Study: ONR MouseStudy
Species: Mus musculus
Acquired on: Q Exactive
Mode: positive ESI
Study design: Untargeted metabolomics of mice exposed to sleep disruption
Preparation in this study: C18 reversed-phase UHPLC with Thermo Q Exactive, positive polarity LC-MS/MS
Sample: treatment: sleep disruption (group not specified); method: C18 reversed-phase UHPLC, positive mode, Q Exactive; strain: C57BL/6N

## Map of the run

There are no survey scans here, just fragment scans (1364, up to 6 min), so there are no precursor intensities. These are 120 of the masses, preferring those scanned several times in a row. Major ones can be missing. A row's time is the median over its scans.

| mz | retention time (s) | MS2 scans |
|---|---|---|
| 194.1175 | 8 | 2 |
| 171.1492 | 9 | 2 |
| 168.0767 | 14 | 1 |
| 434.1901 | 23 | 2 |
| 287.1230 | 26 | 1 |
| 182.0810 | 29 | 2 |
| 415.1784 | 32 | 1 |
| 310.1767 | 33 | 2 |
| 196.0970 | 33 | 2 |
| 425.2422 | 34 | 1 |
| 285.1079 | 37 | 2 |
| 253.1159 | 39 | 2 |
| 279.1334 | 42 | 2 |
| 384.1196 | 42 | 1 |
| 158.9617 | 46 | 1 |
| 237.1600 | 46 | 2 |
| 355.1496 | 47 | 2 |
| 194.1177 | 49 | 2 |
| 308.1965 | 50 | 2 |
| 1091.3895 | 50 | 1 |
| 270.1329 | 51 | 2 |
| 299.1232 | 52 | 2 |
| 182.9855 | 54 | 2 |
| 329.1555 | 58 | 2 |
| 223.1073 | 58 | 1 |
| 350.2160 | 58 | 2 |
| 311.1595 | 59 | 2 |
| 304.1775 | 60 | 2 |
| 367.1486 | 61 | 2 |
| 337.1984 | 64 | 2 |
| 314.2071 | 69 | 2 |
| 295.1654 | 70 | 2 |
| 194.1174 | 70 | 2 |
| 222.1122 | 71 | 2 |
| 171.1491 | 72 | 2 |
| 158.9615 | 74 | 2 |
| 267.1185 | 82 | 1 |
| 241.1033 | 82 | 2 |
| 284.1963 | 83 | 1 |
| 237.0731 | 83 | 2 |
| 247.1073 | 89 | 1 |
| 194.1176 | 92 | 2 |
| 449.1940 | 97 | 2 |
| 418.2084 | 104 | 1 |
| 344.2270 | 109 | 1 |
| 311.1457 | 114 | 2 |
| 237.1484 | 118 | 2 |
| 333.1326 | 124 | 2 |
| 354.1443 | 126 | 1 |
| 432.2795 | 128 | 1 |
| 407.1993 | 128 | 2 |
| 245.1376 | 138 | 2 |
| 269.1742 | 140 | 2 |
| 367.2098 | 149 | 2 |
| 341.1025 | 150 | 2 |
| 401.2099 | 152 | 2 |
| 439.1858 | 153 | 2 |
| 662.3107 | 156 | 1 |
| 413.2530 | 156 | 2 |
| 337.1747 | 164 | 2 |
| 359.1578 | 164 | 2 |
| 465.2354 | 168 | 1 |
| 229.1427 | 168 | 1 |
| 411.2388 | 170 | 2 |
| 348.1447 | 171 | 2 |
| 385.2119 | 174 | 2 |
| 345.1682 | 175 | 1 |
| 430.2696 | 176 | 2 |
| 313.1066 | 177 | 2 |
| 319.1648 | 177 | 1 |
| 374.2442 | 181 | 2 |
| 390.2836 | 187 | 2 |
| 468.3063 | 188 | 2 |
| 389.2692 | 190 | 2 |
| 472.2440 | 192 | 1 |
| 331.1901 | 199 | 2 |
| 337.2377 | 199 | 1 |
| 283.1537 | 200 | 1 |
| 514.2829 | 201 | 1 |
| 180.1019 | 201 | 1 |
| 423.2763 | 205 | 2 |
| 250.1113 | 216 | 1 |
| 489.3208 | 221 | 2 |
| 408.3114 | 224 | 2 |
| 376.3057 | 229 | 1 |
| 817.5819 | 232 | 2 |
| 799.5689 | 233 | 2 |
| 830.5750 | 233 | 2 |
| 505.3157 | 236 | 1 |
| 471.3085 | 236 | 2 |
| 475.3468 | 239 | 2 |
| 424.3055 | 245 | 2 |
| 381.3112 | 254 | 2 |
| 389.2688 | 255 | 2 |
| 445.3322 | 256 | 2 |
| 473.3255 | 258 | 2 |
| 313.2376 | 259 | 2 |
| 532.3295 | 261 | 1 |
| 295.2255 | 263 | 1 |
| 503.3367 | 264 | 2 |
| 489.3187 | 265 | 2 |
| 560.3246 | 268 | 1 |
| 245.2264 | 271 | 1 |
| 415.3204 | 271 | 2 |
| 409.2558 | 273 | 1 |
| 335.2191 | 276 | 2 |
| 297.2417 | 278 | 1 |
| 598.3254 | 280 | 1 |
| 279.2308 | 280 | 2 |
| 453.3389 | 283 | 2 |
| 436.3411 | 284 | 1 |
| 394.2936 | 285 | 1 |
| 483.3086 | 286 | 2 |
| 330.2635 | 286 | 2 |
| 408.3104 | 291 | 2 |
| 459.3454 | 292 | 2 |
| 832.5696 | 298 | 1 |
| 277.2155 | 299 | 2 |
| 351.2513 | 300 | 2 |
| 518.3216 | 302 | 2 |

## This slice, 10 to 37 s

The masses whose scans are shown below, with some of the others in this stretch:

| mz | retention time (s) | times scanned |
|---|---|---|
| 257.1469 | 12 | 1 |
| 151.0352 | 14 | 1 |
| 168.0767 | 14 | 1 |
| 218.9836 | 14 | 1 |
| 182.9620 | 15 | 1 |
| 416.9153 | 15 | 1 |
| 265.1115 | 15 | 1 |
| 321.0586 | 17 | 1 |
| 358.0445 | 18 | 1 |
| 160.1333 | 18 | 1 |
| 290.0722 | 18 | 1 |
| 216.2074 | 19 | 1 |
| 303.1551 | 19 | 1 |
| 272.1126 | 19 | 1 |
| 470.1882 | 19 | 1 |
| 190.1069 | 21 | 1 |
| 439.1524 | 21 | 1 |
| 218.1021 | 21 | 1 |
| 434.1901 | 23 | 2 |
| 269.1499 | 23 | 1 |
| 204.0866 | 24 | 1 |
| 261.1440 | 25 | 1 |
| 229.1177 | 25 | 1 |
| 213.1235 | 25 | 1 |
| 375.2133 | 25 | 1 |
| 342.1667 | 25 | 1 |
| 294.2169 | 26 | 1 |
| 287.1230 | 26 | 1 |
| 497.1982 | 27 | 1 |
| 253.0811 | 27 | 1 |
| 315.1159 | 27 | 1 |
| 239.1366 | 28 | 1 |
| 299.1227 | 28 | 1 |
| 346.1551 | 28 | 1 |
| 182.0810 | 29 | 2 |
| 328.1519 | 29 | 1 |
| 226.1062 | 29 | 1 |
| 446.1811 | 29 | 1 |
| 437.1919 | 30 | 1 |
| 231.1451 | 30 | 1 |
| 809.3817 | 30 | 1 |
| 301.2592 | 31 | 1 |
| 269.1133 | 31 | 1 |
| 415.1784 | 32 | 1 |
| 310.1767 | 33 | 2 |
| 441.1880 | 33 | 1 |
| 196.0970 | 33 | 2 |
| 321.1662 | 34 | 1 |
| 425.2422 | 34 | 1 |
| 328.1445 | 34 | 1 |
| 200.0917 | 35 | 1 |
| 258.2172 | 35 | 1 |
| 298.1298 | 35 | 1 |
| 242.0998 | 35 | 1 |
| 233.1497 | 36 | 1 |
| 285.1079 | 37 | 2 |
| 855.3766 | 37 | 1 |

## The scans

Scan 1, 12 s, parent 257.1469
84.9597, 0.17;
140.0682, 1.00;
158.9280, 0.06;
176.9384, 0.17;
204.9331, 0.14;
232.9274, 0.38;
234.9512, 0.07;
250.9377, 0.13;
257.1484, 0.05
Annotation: Ion formula C10H22N2NaO4+; adduct and structure open. Confidence 0.96.
Peak formulas, by exact mass: 140.0682: C5H11NNaO2+; 257.1484: C10H22N2NaO4+ (precursor)

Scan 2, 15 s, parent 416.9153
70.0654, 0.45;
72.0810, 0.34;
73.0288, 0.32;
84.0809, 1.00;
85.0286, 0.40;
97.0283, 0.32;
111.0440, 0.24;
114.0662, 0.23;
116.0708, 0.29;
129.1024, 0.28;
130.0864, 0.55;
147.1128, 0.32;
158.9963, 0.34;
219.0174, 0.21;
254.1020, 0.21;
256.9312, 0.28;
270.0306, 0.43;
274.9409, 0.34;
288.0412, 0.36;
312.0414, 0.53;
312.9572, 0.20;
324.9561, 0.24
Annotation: Fragments with one fitting formula: 147.1128 C6H15N2O2+, 116.0708 C5H10NO2+, 85.0286 C4H5O2+, 84.0809 C5H10N+, 73.0288 C3H5O2+, 72.0810 C4H10N+, 70.0654 C4H8N+. Possible markers: 84.0809 (lysine or pipecolate immonium), 70.0654 (proline immonium). No formula scored well. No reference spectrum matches.

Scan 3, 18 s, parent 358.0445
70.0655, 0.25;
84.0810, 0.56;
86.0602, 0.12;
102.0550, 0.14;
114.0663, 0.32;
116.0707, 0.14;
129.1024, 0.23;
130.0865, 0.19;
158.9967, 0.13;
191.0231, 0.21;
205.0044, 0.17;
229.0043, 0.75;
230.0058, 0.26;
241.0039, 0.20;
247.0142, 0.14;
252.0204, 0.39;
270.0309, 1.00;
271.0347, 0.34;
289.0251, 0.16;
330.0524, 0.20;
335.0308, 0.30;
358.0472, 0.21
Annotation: Fragments with one fitting formula: 130.0865 C6H12NO2+, 129.1024 C6H13N2O+, 116.0707 C5H10NO2+, 102.0550 C4H8NO2+, 86.0602 C4H8NO+, 84.0810 C5H10N+, 70.0655 C4H8N+. Possible markers: 84.0810 (lysine or pipecolate immonium), 70.0655 (proline immonium). No formula scored well. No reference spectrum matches.

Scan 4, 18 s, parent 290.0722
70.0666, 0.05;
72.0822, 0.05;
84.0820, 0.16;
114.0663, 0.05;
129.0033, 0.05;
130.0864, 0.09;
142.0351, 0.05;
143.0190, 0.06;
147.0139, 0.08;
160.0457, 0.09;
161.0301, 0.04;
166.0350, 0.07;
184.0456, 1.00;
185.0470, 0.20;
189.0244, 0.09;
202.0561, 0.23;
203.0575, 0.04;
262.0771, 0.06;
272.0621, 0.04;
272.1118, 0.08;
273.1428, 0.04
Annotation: No formula scored well. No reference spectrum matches.

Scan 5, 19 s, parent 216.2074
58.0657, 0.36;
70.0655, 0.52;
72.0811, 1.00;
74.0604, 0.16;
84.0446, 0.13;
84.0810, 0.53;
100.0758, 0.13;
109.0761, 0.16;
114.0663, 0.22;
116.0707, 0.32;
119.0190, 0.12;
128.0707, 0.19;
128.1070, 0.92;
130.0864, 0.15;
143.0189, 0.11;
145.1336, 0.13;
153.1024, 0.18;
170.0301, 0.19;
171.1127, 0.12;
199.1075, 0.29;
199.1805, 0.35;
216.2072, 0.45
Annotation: Ion C11H26N3O+, likely [M+H]+ of C11H25N3O; structure open. Confidence 0.94.
Peak formulas, by exact mass: 58.0657: C3H8N+; 70.0655: C4H8N+; 72.0811: C4H10N+; 74.0604: C3H8NO+; 84.0446: C4H6NO+; 84.0810: C5H10N+; 100.0758: C5H10NO+; 109.0761: C6H9N2+; 128.1070: C7H14NO+ (loss of C4H12N2); 145.1336: C7H17N2O+ (loss of C4H9N); 199.1805: C11H23N2O+ (loss of NH3); 216.2072: C11H26N3O+ (precursor)

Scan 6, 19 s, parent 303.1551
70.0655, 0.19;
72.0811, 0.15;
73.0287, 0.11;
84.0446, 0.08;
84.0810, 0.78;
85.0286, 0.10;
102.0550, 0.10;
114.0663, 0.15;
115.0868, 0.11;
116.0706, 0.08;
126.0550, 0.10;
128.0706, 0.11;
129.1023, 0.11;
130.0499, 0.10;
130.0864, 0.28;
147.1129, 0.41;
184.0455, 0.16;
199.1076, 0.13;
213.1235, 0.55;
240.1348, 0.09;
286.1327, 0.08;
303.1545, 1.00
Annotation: Tentative composition C13H23N2O6+. This ion alone may not settle the call. Confidence 0.64.
Peak formulas, by exact mass: 70.0655: C4H8N+; 72.0811: C4H10N+; 73.0287: C3H5O2+; 84.0446: C4H6NO+; 84.0810: C5H10N+; 85.0286: C4H5O2+; 102.0550: C4H8NO2+; 115.0868: C5H11N2O+; 116.0706: C5H10NO2+; 126.0550: C6H8NO2+; 128.0706: C6H10NO2+; 129.1023: C6H13N2O+; 130.0499: C5H8NO3+; 130.0864: C6H12NO2+; 147.1129: C6H15N2O2+; 199.1076: C9H15N2O3+; 213.1235: C10H17N2O3+ (loss of C3H6O3); 303.1545: C13H23N2O6+ (precursor)

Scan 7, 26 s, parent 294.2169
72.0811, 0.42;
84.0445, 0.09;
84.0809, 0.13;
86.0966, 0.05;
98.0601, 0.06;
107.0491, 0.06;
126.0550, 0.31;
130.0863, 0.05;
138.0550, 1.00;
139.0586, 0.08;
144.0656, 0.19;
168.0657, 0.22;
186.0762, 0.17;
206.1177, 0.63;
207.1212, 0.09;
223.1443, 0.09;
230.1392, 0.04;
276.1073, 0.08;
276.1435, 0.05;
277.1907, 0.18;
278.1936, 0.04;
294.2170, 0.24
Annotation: Ion C16H28N3O2+, likely [M+H]+ of C16H27N3O2; structure open. Confidence 0.92.
Structure candidates for C16H27N3O2 [M+H]+, most likely first: NCCCCNCCCNC(=O)CCc1ccc(O)cc1 (in silico): 0.17; NCCCNCCCCNC(=O)CCc1ccc(O)cc1 (in silico): 0.05; none of these: 0.78
Peak formulas, by exact mass: 72.0811: C4H10N+; 84.0445: C4H6NO+; 84.0809: C5H10N+; 86.0966: C5H12N+; 98.0601: C5H8NO+; 107.0491: C7H7O+; 126.0550: C6H8NO2+; 130.0863: C6H12NO2+; 138.0550: C7H8NO2+; 206.1177: C12H16NO2+ (loss of C4H12N2); 223.1443: C12H19N2O2+ (loss of C4H9N); 277.1907: C16H25N2O2+ (loss of NH3); 294.2170: C16H28N3O2+ (precursor)

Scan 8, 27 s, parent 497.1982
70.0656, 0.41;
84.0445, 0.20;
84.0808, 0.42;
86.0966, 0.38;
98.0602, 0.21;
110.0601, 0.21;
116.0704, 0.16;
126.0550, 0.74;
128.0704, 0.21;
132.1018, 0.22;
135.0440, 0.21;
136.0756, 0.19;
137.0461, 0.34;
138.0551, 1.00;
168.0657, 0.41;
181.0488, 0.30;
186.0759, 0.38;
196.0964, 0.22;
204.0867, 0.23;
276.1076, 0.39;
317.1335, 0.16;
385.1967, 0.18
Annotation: Ion formula C19H33N2O13+; adduct and structure open. Confidence 1.00. Class: Organooxygen compounds.
Peak formulas, by exact mass: 70.0656: C4H8N+; 84.0445: C4H6NO+; 84.0808: C5H10N+; 86.0966: C5H12N+; 98.0602: C5H8NO+; 110.0601: C6H8NO+; 116.0704: C5H10NO2+; 126.0550: C6H8NO2+; 128.0704: C6H10NO2+; 132.1018: C6H14NO2+; 135.0440: C8H7O2+; 136.0756: C8H10NO+; 138.0551: C7H8NO2+; 168.0657: C8H10NO3+; 181.0488: C9H9O4+; 186.0759: C8H12NO4+; 196.0964: C10H14NO3+; 204.0867: C8H14NO5+; 276.1076: C11H18NO7+; 317.1335: C13H21N2O7+; 385.1967: C18H29N2O7+

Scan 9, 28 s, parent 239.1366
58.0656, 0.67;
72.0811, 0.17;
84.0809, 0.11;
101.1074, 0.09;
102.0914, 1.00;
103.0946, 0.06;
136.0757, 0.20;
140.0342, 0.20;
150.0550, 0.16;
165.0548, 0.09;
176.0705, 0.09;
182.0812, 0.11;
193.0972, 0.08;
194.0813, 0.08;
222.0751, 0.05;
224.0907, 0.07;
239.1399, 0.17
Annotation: Ion C10H20N2NaO3+, likely [M+Na]+ of C10H20N2O3; structure open. This ion alone may not settle the call. Confidence 0.91.
Peak formulas, by exact mass: 58.0656: C3H8N+; 72.0811: C4H10N+; 84.0809: C5H10N+; 101.1074: C5H13N2+; 102.0914: C5H12NO+; 136.0757: C8H10NO+

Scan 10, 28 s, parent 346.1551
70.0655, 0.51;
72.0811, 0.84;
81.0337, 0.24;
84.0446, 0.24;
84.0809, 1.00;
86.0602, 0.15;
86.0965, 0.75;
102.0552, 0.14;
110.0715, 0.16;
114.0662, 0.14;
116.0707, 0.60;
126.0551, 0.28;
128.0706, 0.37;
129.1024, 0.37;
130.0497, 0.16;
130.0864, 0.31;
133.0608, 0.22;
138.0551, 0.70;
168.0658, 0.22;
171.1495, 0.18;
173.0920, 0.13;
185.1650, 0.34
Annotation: Fragments with one fitting formula: 173.0920 C7H13N2O3+, 171.1495 C9H19N2O+, 168.0658 C8H10NO3+, 130.0497 C5H8NO3+, 129.1024 C6H13N2O+, 126.0551 C6H8NO2+, 116.0707 C5H10NO2+, 102.0552 C4H8NO2+, 86.0965 C5H12N+, 86.0602 C4H8NO+, 84.0809 C5H10N+, 84.0446 C4H6NO+, 81.0337 C5H5O+, 72.0811 C4H10N+, 70.0655 C4H8N+. Possible markers: 86.0965 (leucine or isoleucine immonium), 84.0809 (lysine or pipecolate immonium), 84.0446 (glutamate or glutamine fragment). No formula scored well. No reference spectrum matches.

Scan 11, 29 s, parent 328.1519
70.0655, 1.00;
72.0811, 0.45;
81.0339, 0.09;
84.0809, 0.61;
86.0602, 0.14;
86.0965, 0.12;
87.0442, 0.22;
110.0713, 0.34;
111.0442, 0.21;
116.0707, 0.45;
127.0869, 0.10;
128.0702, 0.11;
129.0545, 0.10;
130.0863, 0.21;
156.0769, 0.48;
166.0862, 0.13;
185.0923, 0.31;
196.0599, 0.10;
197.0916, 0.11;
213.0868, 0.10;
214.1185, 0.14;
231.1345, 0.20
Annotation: Tentative composition C14H22N3O6+. This spectrum alone may not be enough to confirm it. Confidence 0.72.
Structure candidates for C14H21N3O6 [M+H]+, most likely first: Pro-Asp-Pro, O=C(O)CC(NC(=O)C1CCCN1)C(=O)N1CCCC1C(=O)O: 0.38; none of these: 0.62
Peak formulas, by exact mass: 70.0655: C4H8N+; 72.0811: C4H10N+; 81.0339: C5H5O+; 84.0809: C5H10N+; 86.0602: C4H8NO+; 86.0965: C5H12N+; 87.0442: C4H7O2+; 110.0713: C5H8N3+; 111.0442: C6H7O2+; 116.0707: C5H10NO2+; 127.0869: C6H11N2O+; 128.0702: C6H10NO2+; 129.0545: C6H9O3+; 130.0863: C6H12NO2+; 156.0769: C6H10N3O2+; 166.0862: C9H12NO2+; 185.0923: C8H13N2O3+; 196.0599: C9H10NO4+; 197.0916: C9H13N2O3+; 213.0868: C9H13N2O4+; 214.1185: C9H16N3O3+; 231.1345: C10H19N2O4+ (loss of C4H3NO2)

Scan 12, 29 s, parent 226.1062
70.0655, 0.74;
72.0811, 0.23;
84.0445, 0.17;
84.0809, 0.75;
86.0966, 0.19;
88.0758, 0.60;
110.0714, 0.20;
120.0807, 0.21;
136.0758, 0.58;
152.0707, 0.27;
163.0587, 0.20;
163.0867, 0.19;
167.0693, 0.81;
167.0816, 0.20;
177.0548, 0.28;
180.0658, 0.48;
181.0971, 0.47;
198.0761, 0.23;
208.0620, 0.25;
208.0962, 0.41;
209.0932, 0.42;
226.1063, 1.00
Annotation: Ion formula C11H16NO4+; adduct and structure open. Confidence 0.95.
Peak formulas, by exact mass: 70.0655: C4H8N+; 72.0811: C4H10N+; 84.0445: C4H6NO+; 84.0809: C5H10N+; 86.0966: C5H12N+; 88.0758: C4H10NO+; 120.0807: C8H10N+; 136.0758: C8H10NO+ (loss of C3H6O3); 152.0707: C8H10NO2+ (loss of C3H6O2); 167.0693: C9H11O3+ (loss of C2H5NO); 177.0548: C10H9O3+; 180.0658: C9H10NO3+ (loss of C2H6O); 198.0761: C9H12NO4+ (loss of C2H4); 208.0962: C11H14NO3+ (loss of H2O); 226.1063: C11H16NO4+ (precursor)

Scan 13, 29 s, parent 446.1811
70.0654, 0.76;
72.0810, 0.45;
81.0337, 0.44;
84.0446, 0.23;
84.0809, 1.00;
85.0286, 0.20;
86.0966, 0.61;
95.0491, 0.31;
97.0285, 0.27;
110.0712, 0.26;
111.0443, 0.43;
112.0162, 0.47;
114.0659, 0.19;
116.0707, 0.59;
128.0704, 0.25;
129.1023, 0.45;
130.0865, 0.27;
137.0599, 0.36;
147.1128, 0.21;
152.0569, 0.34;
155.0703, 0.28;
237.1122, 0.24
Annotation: Fragments with one fitting formula: 147.1128 C6H15N2O2+, 130.0865 C6H12NO2+, 116.0707 C5H10NO2+, 114.0659 C4H8N3O+, 111.0443 C6H7O2+, 86.0966 C5H12N+, 85.0286 C4H5O2+, 84.0809 C5H10N+, 84.0446 C4H6NO+, 81.0337 C5H5O+, 72.0810 C4H10N+, 70.0654 C4H8N+. Possible markers: 86.0966 (leucine or isoleucine immonium), 84.0809 (lysine or pipecolate immonium), 84.0446 (glutamate or glutamine fragment). Formula candidates: C24H24N5O4+ 0.11. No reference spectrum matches.

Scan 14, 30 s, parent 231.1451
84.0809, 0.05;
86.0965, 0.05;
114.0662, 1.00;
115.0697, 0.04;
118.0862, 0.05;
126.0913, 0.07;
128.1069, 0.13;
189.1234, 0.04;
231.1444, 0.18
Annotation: Ion C9H19N4O3+, likely [M+H]+ of C9H18N4O3; structure open. Confidence 0.99. Class: Carboxylic acids and derivatives.
Peak formulas, by exact mass: 84.0809: C5H10N+; 86.0965: C5H12N+; 114.0662: C4H8N3O+; 118.0862: C5H12NO2+; 126.0913: C7H12NO+; 128.1069: C7H14NO+; 189.1234: C8H17N2O3+ (loss of CH2N2); 231.1444: C9H19N4O3+ (precursor)

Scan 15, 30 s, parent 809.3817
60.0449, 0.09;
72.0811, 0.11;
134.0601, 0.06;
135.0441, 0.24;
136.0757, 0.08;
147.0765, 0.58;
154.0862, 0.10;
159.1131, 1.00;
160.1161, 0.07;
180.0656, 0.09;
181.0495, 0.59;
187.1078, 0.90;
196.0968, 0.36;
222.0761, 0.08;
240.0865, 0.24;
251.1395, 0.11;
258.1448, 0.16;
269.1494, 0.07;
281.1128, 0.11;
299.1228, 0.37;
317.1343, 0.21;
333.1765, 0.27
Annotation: Fragments with one fitting formula: 147.0765 C5H11N2O3+, 72.0811 C4H10N+, 60.0449 C2H6NO+. No formula scored well. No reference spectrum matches.

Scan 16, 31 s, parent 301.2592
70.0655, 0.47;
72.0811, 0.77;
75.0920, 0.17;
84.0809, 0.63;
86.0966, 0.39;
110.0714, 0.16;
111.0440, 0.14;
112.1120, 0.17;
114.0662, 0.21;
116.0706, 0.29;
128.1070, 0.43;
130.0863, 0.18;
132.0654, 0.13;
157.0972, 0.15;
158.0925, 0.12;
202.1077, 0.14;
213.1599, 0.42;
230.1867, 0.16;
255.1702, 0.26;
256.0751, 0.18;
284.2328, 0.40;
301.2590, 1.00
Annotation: Ion C15H33N4O2+, likely [M+H]+ of C15H32N4O2; structure open. Confidence 0.96.
Peak formulas, by exact mass: 70.0655: C4H8N+; 72.0811: C4H10N+; 75.0920: C3H11N2+; 84.0809: C5H10N+; 86.0966: C5H12N+; 110.0714: C5H8N3+; 111.0440: C6H7O2+; 112.1120: C7H14N+; 114.0662: C4H8N3O+; 116.0706: C5H10NO2+; 128.1070: C7H14NO+; 130.0863: C6H12NO2+; 157.0972: C7H13N2O2+; 158.0925: C6H12N3O2+; 213.1599: C11H21N2O2+ (loss of C4H12N2); 230.1867: C11H24N3O2+ (loss of C4H9N); 284.2328: C15H30N3O2+ (loss of NH3); 301.2590: C15H33N4O2+ (precursor)

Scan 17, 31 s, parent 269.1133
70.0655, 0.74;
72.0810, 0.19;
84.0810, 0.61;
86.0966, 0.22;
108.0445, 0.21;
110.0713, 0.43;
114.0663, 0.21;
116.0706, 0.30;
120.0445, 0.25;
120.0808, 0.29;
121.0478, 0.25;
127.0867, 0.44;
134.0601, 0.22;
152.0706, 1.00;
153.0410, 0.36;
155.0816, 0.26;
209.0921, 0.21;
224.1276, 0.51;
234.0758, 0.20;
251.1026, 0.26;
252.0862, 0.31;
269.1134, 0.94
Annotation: Ion C12H17N2O5+, likely [M+H]+ of C12H16N2O5; structure open. Confidence 0.82.
Peak formulas, by exact mass: 70.0655: C4H8N+; 72.0810: C4H10N+; 84.0810: C5H10N+; 86.0966: C5H12N+; 108.0445: C6H6NO+; 116.0706: C5H10NO2+; 120.0445: C7H6NO+; 120.0808: C8H10N+; 127.0867: C6H11N2O+; 134.0601: C8H8NO+; 152.0706: C8H10NO2+; 153.0410: C7H7NO3+•; 155.0816: C7H11N2O2+; 209.0921: C10H13N2O3+ (loss of C2H4O2); 234.0758: C12H12NO4+ (loss of H2O + NH3); 251.1026: C12H15N2O4+ (loss of H2O); 252.0862: C12H14NO5+ (loss of NH3); 269.1134: C12H17N2O5+ (precursor)

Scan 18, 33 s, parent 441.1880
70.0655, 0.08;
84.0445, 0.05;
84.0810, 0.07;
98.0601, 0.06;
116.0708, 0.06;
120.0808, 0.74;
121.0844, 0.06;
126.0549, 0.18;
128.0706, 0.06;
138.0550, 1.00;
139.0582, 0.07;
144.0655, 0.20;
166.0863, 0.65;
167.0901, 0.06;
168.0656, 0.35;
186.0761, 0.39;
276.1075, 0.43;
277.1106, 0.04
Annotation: Ion C20H29N2O9+, likely [M+H]+ of C20H28N2O9; structure open. Confidence 0.97.
Peak formulas, by exact mass: 70.0655: C4H8N+; 84.0445: C4H6NO+; 84.0810: C5H10N+; 98.0601: C5H8NO+; 116.0708: C5H10NO2+; 120.0808: C8H10N+; 126.0549: C6H8NO2+; 128.0706: C6H10NO2+; 138.0550: C7H8NO2+; 144.0655: C6H10NO3+; 166.0863: C9H12NO2+; 168.0656: C8H10NO3+; 186.0761: C8H12NO4+; 276.1075: C11H18NO7+

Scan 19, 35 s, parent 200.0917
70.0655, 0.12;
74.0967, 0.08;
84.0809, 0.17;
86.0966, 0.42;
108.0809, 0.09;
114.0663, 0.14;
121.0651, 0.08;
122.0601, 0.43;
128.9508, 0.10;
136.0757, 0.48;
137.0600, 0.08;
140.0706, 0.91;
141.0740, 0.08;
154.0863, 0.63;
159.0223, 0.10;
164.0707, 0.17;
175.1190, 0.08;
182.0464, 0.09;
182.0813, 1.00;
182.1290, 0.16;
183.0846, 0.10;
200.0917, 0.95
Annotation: Ion formula C9H14NO4+; adduct and structure open. Confidence 0.99.
Peak formulas, by exact mass: 70.0655: C4H8N+; 84.0809: C5H10N+; 86.0966: C5H12N+; 108.0809: C7H10N+ (loss of C2H4O4); 121.0651: C8H9O+ (loss of CH5NO3); 122.0601: C7H8NO+ (loss of C2H6O3); 136.0757: C8H10NO+ (loss of CH2O2 + H2O); 137.0600: C8H9O2+ (loss of CH5NO2); 140.0706: C7H10NO2+ (loss of C2H4O2); 154.0863: C8H12NO2+ (loss of CH2O2); 164.0707: C9H10NO2+ (loss of 2 H2O); 182.0813: C9H12NO3+ (loss of H2O); 200.0917: C9H14NO4+ (precursor)

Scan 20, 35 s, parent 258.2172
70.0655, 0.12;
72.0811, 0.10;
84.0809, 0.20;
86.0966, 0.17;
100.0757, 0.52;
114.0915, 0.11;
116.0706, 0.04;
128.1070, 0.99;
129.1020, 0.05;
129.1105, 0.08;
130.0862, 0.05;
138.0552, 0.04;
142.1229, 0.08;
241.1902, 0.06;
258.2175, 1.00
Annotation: Tentative composition C13H28N3O2+. Confidence 0.86.
Peak formulas, by exact mass: 70.0655: C4H8N+; 72.0811: C4H10N+; 84.0809: C5H10N+; 86.0966: C5H12N+; 100.0757: C5H10NO+; 114.0915: C6H12NO+; 116.0706: C5H10NO2+; 128.1070: C7H14NO+; 129.1020: C6H13N2O+; 130.0862: C6H12NO2+; 138.0552: C7H8NO2+; 142.1229: C8H16NO+; 241.1902: C13H25N2O2+ (loss of NH3); 258.2175: C13H28N3O2+ (precursor)

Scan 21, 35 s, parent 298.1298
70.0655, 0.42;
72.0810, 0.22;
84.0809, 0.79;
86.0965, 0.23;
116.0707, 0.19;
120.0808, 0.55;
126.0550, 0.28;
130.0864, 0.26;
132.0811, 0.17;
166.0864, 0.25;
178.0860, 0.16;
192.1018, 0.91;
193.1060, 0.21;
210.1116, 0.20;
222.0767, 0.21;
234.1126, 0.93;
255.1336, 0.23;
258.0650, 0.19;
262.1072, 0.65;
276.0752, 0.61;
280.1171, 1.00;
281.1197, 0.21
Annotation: Ion C14H20NO6+, likely [M+H]+ of C14H19NO6; structure open. Confidence 0.88. Class: Carboxylic acids and derivatives.
Structure candidates for C14H19NO6 [M+H]+, most likely first: O=C(O)C(Cc1ccccc1)NCC(=O)C(O)C(O)CO: 0.22; O=C(O)C(Cc1ccccc1)NCC1(O)OCC(O)C1O: 0.18; O=CC(NC(Cc1ccccc1)C(=O)O)C(O)C(O)CO (in silico): 0.03; none of these: 0.57
Peak formulas, by exact mass: 70.0655: C4H8N+; 72.0810: C4H10N+; 84.0809: C5H10N+; 86.0965: C5H12N+; 116.0707: C5H10NO2+; 120.0808: C8H10N+; 126.0550: C6H8NO2+; 130.0864: C6H12NO2+; 132.0811: C9H10N+; 166.0864: C9H12NO2+; 178.0860: C10H12NO2+; 192.1018: C11H14NO2+; 210.1116: C11H16NO3+ (loss of C3H4O3); 222.0767: C11H12NO4+ (loss of C3H8O2); 234.1126: C13H16NO3+ (loss of CH2O2 + H2O); 262.1072: C14H16NO4+ (loss of 2 H2O); 280.1171: C14H18NO5+ (loss of H2O)

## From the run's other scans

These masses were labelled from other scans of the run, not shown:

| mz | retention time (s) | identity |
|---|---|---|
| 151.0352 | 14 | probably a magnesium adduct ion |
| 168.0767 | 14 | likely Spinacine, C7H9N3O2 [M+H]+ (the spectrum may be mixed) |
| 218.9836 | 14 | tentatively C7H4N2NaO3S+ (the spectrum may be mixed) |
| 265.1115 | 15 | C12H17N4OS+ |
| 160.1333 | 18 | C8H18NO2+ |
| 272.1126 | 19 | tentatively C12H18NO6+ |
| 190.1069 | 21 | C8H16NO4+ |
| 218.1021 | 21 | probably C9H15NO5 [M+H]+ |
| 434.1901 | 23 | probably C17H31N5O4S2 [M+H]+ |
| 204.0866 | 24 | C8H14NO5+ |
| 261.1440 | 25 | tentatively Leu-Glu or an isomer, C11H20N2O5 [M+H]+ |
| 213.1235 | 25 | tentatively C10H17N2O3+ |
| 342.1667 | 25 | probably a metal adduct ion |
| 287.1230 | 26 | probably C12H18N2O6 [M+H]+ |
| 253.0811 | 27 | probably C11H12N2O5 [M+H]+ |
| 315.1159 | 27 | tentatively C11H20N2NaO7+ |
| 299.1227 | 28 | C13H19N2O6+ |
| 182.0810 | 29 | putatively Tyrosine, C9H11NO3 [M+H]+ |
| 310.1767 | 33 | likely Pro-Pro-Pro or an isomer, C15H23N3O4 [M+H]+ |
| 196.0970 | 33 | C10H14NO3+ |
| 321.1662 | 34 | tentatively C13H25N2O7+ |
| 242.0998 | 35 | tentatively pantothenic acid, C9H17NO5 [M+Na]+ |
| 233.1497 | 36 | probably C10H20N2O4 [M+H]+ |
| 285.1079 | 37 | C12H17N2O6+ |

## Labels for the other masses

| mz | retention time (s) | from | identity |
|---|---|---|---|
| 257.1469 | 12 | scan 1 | C10H22N2NaO4+ |
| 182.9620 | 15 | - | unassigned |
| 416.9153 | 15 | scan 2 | unassigned |
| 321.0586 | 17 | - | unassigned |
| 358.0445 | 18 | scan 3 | unassigned |
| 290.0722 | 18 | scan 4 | unassigned |
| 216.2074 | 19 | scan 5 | probably C11H25N3O [M+H]+ |
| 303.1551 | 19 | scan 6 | tentatively C13H23N2O6+ |
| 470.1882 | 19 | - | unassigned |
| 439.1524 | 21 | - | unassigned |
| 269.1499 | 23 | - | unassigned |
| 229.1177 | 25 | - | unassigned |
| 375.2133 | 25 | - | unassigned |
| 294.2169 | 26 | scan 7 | probably C16H27N3O2 [M+H]+ |
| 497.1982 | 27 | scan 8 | C19H33N2O13+ |
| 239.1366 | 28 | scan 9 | probably C10H20N2O3 [M+Na]+ |
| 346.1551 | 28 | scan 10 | unassigned |
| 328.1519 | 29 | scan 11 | tentatively C14H22N3O6+ |
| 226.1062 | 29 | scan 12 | C11H16NO4+ |
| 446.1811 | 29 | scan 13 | unassigned |
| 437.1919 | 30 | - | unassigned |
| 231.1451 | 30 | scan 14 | probably C9H18N4O3 [M+H]+ |
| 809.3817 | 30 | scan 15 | unassigned |
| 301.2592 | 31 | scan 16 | probably C15H32N4O2 [M+H]+ |
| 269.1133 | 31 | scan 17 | probably C12H16N2O5 [M+H]+ |
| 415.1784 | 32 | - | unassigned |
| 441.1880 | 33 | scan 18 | probably C20H28N2O9 [M+H]+ |
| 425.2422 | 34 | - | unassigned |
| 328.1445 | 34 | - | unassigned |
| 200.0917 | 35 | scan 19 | C9H14NO4+ |
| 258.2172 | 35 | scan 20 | tentatively C13H28N3O2+ |
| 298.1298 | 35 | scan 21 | probably C14H19NO6 [M+H]+ |
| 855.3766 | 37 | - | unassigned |